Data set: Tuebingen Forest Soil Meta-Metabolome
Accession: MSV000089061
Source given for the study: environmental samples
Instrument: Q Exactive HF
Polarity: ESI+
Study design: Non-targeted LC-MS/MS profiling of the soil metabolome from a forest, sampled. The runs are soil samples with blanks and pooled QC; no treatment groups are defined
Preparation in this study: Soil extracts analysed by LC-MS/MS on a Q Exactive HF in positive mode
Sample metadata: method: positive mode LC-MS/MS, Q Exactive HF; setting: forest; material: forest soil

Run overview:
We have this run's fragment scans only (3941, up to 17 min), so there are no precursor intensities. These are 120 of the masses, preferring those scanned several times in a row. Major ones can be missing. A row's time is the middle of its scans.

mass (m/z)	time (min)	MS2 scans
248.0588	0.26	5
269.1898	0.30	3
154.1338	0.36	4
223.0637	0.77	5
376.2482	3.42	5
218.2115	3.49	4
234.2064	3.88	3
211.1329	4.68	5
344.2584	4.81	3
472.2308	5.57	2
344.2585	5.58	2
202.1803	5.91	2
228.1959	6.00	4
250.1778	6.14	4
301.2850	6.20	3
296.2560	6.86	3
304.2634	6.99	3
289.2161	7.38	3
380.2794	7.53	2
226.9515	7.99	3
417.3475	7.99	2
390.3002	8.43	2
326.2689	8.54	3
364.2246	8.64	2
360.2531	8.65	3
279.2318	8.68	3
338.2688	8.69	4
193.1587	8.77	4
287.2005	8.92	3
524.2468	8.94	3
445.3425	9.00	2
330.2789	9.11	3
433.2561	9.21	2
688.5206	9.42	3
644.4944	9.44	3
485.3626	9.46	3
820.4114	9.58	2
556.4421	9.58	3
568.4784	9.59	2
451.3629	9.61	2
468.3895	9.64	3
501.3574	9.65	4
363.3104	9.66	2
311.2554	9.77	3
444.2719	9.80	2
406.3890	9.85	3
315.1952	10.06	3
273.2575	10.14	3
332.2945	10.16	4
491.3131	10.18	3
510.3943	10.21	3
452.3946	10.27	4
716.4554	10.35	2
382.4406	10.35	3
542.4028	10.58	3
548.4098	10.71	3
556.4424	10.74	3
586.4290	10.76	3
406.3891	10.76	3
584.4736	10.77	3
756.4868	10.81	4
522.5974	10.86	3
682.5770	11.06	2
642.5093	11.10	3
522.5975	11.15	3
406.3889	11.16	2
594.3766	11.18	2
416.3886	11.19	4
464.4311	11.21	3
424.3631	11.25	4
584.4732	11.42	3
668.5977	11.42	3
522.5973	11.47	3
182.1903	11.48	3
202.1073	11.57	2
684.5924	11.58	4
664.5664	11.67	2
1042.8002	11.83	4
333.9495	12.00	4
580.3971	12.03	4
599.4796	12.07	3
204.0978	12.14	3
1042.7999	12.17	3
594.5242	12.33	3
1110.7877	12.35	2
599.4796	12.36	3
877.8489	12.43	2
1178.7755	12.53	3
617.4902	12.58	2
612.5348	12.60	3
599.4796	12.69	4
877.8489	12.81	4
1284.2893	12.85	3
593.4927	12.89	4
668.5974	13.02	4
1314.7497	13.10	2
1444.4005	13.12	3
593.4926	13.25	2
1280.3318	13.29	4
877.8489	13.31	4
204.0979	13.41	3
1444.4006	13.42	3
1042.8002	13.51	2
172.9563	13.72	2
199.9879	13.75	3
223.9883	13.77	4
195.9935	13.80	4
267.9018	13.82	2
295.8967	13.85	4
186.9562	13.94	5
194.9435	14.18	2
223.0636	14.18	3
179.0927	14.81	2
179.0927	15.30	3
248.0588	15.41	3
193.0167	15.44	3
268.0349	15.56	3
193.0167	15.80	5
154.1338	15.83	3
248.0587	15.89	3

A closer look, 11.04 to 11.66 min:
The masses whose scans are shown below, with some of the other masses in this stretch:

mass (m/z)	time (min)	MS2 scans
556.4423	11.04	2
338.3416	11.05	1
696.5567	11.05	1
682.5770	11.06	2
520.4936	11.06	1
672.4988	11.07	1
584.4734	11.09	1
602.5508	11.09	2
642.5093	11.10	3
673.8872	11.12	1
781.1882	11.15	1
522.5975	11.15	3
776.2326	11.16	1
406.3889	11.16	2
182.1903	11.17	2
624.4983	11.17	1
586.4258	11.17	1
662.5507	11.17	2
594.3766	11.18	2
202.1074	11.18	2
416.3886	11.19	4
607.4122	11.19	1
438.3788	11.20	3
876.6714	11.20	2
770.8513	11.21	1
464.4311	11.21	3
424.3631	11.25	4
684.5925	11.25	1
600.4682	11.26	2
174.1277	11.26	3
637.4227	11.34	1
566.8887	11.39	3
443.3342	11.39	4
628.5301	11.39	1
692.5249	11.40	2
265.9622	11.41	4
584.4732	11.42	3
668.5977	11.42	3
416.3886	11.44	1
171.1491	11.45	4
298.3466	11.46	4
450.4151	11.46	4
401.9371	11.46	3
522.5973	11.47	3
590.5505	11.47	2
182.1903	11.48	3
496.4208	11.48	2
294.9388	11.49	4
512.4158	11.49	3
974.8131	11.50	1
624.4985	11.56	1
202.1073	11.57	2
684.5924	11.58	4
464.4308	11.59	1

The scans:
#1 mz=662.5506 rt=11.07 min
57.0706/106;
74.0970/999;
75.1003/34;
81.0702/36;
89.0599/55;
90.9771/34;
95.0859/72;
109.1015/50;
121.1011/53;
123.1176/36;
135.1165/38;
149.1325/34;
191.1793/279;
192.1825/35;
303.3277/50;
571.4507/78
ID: Tentative formulas, best first: C44H72NO3+ 0.77. If C44H72NO3+: assigned product ions: 191.1793 C14H23+, 121.1011 C9H13+, 109.1015 C8H13+, 95.0859 C7H11+, 74.0970 C4H12N+, 57.0706 C4H9+.

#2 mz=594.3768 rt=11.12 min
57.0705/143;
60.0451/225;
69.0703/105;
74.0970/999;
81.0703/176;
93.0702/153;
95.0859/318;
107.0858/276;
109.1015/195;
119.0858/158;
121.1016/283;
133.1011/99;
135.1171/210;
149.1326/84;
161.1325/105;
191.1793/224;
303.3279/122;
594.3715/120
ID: Fragments with one fitting formula: 161.1325 C12H17+, 149.1326 C11H17+, 135.1171 C10H15+, 133.1011 C10H13+, 121.1016 C9H13+, 119.0858 C9H11+, 109.1015 C8H13+, 107.0858 C8H11+, 95.0859 C7H11+, 93.0702 C7H9+, 81.0703 C6H9+, 69.0703 C5H9+.

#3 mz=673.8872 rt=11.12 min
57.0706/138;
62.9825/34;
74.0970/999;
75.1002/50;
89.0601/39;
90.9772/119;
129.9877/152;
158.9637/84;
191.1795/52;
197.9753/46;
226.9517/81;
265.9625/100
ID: Likely inorganic or metal-containing ion. A better scan would help confirm this. Confidence 0.78.

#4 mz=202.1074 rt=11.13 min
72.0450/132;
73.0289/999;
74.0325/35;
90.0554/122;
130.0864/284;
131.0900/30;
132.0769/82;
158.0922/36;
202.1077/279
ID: Composition C9H16NO4+; not identified further. Confidence 0.99.
Annotated peaks: 202.1077 = C9H16NO4+ precursor; 130.0864 = C6H12NO2+ (loss of C3H4O2); 90.0554 = C3H8NO2+; 73.0289 = C3H5O2+; 72.0450 = C3H6NO+

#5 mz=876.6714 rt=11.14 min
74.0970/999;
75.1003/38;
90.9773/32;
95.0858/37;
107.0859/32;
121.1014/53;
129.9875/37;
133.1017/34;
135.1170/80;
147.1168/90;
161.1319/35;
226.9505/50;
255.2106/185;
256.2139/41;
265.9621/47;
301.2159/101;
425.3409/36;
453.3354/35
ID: Fragments with one fitting formula: 147.1168 C11H15+, 135.1170 C10H15+, 121.1014 C9H13+, 74.0970 C4H12N+.

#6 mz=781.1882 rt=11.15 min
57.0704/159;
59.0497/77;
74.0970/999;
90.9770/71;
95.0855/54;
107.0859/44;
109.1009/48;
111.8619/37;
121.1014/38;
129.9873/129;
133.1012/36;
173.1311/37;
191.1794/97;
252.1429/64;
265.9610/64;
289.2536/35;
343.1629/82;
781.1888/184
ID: Fragments with one fitting formula: 95.0855 C7H11+, 59.0497 C3H7O+.

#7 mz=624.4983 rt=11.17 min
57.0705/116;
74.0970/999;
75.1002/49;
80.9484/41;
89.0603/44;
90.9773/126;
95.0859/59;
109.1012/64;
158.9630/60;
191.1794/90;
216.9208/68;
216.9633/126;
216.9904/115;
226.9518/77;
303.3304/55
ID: Fragments with one fitting formula: 109.1012 C8H13+, 95.0859 C7H11+.

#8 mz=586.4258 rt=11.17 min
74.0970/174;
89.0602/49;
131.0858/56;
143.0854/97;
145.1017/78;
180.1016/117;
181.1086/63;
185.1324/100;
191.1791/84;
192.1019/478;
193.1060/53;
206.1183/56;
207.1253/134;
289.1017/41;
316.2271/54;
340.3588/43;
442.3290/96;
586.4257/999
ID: Fragments with one fitting formula: 145.1017 C11H13+, 143.0854 C11H11+, 131.0858 C10H11+, 89.0602 C4H9O2+.

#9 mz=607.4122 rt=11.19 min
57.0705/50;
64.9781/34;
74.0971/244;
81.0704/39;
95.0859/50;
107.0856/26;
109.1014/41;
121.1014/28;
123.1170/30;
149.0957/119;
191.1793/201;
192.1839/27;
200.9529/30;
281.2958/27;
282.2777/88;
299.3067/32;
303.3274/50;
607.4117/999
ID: Fragments with one fitting formula: 123.1170 C9H15+, 121.1014 C9H13+, 109.1014 C8H13+, 107.0856 C8H11+, 95.0859 C7H11+, 81.0704 C6H9+.

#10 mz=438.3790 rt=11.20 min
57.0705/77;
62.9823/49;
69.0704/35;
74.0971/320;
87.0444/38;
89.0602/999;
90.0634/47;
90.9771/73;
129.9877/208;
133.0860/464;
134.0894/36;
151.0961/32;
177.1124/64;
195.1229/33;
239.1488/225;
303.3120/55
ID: Composition C23H52NO6+; not identified further. Confidence 0.97. Class: Organooxygen compounds.
Annotated peaks: 239.1488 = C10H23O6+; 57.0705 = C4H9+

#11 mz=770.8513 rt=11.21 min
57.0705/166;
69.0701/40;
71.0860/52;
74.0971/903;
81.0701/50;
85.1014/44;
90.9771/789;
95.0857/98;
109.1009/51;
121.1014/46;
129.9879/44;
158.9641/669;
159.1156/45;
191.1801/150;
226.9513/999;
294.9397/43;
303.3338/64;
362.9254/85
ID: Fragments with one fitting formula: 109.1009 C8H13+, 95.0857 C7H11+, 71.0860 C5H11+.

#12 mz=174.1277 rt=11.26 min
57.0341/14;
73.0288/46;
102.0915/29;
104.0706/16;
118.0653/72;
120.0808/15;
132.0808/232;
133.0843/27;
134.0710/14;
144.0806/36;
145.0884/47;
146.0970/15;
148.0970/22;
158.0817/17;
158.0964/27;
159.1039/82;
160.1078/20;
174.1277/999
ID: C12H16N+; most likely C12H15N as [M+H]+. No structure assigned. Confidence 1.00.
Annotated peaks: 174.1277 = C12H16N+ precursor; 159.1039 = C11H13N+•; 158.0964 = C11H12N+ (loss of CH4); 146.0970 = C10H12N+ (loss of C2H4); 145.0884 = C10H11N+•; 144.0806 = C10H10N+ (loss of C2H6); 132.0808 = C9H10N+ (loss of C3H6); 120.0808 = C8H10N+ (loss of C4H6); 118.0653 = C8H8N+ (loss of C4H8)
Ranked candidates for C12H15N [M+H]+: 2,2,4-Trimethyl-1,2-dihydroquinoline, CC1=CC(C)(C)Nc2ccccc21: 0.29; something else: 0.71

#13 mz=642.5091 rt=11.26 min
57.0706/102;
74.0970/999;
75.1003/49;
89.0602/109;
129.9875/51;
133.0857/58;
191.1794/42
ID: Composition C40H68NO5+; not identified further. Confidence 0.97.
Annotated peaks: 191.1794 = C14H23+; 57.0706 = C4H9+

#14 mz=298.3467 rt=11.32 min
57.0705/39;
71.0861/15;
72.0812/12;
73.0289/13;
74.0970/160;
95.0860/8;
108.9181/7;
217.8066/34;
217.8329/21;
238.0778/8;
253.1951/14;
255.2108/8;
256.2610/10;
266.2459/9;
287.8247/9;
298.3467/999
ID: Composition C20H44N+; not identified further. Confidence 0.94. Class: Organonitrogen compounds. A better scan would help confirm this.
Annotated peaks: 298.3467 = C20H44N+ precursor; 74.0970 = C4H12N+; 72.0812 = C4H10N+; 71.0861 = C5H11+; 57.0705 = C4H9+

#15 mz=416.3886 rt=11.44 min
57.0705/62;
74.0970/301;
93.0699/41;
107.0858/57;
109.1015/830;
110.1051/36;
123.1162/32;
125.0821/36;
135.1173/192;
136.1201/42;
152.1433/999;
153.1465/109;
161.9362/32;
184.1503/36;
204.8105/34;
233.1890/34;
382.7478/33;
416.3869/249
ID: Ion formula probably C28H50NO+. Confidence 0.83.
Annotated peaks: 416.3869 = C28H50NO+ precursor; 152.1433 = C10H18N+; 135.1173 = C10H15+; 109.1015 = C8H13+; 107.0858 = C8H11+; 93.0699 = C7H9+; 74.0970 = C4H12N+; 57.0705 = C4H9+

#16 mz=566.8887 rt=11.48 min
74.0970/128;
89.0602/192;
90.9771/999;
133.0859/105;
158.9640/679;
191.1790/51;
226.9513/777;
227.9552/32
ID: Likely salt cluster ion. Confidence 0.80.

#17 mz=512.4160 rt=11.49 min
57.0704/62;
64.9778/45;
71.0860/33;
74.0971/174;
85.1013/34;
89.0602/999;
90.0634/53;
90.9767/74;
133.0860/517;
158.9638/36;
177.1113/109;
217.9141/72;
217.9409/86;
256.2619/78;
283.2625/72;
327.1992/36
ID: [M+NH4]+ of C26H54O8; a weak lead is Dodecylheptaglycol, CCCCCCCCCCCCOCCOCCOCCOCCOCCOCCOCCO or something close to it. Confidence 0.58. Class: Organooxygen compounds.
Annotated peaks: 177.1113 = C8H17O4+; 133.0860 = C6H13O3+; 89.0602 = C4H9O2+; 57.0704 = C4H9+

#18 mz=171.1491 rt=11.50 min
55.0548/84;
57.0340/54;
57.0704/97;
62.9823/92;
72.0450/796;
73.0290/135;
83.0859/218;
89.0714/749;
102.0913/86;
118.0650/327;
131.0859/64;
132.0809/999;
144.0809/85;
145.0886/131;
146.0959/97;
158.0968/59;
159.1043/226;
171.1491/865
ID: C9H19N2O+; most likely C9H18N2O as [M+H]+. No structure assigned.

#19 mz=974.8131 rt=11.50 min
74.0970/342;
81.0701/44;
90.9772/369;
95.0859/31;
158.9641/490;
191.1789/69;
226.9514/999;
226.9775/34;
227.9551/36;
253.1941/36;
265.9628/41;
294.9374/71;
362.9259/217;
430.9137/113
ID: Likely salt cluster ion. Confidence 0.88.

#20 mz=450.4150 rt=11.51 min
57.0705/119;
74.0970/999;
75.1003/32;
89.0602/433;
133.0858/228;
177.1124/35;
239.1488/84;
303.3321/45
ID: Ion formula probably C25H56NO5+. Confidence 0.66.
Annotated peaks: 57.0705 = C4H9+

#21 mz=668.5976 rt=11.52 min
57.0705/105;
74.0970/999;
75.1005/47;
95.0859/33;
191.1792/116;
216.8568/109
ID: Ion formula probably C42H79NNaO3+. Another ion of the same compound would help confirm this. Confidence 0.59.
Annotated peaks: 191.1792 = C14H23+; 74.0970 = C4H12N+; 57.0705 = C4H9+

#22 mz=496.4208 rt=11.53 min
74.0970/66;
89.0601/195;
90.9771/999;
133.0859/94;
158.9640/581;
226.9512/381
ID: Ion formula probably C26H58NO7+. Some main peaks are unassigned, so the spectrum may be mixed.

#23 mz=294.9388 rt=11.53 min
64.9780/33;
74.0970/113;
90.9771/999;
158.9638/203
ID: Likely salt cluster ion. Confidence 0.80.

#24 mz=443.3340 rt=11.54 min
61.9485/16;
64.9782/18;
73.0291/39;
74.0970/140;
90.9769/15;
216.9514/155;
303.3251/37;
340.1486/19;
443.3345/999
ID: Composition C23H48NaO6+; not identified further. Another ion of the same compound would help confirm this.

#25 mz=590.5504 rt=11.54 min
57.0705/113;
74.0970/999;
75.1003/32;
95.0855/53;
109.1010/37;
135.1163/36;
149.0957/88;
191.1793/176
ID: Tentative formulas, best first: C38H72NO3+ 0.77. The first would be C38H71NO3 as [M+H]+. If C38H72NO3+: assigned product ions: 191.1793 C14H23+, 149.0957 C10H13O+, 95.0855 C7H11+, 74.0970 C4H12N+, 57.0705 C4H9+.

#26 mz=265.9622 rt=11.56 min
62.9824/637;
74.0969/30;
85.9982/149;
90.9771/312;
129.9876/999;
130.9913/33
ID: Likely inorganic or metal-containing ion. Confidence 0.80.

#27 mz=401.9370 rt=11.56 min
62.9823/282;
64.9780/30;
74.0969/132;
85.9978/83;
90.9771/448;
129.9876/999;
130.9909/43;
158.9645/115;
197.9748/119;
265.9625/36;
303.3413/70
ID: Likely inorganic or metal-containing ion. Confidence 0.80.

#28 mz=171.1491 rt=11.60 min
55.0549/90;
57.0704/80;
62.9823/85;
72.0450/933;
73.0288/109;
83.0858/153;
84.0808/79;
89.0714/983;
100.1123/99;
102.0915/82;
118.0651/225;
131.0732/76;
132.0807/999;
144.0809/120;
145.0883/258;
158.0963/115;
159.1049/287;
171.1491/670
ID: C9H19N2O+; most likely C9H18N2O as [M+H]+. No structure assigned.

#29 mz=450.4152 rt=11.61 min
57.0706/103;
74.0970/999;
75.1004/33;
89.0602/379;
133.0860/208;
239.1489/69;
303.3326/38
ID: Ion formula probably C25H56NO5+. Confidence 0.66.
Annotated peaks: 57.0706 = C4H9+

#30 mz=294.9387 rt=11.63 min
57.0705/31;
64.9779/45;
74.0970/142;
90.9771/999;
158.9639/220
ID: Likely salt cluster ion. Confidence 0.80.

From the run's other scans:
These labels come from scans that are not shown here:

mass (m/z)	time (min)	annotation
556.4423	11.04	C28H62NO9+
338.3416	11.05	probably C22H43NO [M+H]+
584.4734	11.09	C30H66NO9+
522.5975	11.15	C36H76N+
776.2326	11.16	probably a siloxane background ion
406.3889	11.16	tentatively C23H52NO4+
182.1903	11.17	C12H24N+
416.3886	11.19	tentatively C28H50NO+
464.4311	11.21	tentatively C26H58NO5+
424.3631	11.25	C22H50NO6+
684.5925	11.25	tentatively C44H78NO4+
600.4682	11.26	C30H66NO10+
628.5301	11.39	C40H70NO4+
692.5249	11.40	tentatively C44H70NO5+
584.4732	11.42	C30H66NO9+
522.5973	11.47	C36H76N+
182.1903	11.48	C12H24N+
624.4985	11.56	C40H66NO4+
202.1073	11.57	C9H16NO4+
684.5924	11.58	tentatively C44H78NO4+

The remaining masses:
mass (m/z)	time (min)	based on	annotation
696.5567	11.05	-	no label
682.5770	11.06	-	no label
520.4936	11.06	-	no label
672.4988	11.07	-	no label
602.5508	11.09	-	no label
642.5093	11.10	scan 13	C40H68NO5+
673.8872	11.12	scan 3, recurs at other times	probably an inorganic or metal-containing ion (perhaps background, or a peak's tail)
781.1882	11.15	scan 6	no label
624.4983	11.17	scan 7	no label
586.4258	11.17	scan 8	no label
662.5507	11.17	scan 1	no label
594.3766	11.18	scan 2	no label
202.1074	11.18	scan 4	C9H16NO4+
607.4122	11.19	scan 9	no label
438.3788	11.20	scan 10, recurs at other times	C23H52NO6+ (perhaps background, or a peak's tail)
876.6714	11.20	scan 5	no label
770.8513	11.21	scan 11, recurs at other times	no label (perhaps background, or a peak's tail)
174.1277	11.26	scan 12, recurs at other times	probably C12H15N [M+H]+ (perhaps background, or a peak's tail)
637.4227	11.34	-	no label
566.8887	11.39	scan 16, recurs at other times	probably a salt cluster ion (perhaps background, or a peak's tail)
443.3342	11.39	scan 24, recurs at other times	probably C23H48NaO6+ (perhaps background, or a peak's tail)
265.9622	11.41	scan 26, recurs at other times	probably an inorganic or metal-containing ion (perhaps background, or a peak's tail)
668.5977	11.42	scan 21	tentatively C42H79NNaO3+
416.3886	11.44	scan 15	tentatively C28H50NO+
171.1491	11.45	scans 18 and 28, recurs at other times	probably C9H18N2O [M+H]+ (perhaps background, or a peak's tail)
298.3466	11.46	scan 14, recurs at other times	probably C20H44N+ (perhaps background, or a peak's tail)
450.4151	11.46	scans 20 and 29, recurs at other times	tentatively C25H56NO5+ (perhaps background, or a peak's tail)
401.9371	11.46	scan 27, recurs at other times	probably an inorganic or metal-containing ion (perhaps background, or a peak's tail)
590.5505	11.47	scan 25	no label
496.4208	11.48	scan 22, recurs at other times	tentatively C26H58NO7+ (the spectrum may be mixed) (perhaps background, or a peak's tail)
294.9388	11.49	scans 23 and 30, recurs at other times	probably a salt cluster ion (perhaps background, or a peak's tail)
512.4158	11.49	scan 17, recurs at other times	tentatively Dodecylheptaglycol or an isomer, C26H54O8 [M+NH4]+, usually a lab contaminant (perhaps background, or a peak's tail)
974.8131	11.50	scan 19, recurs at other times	probably a salt cluster ion (perhaps background, or a peak's tail)
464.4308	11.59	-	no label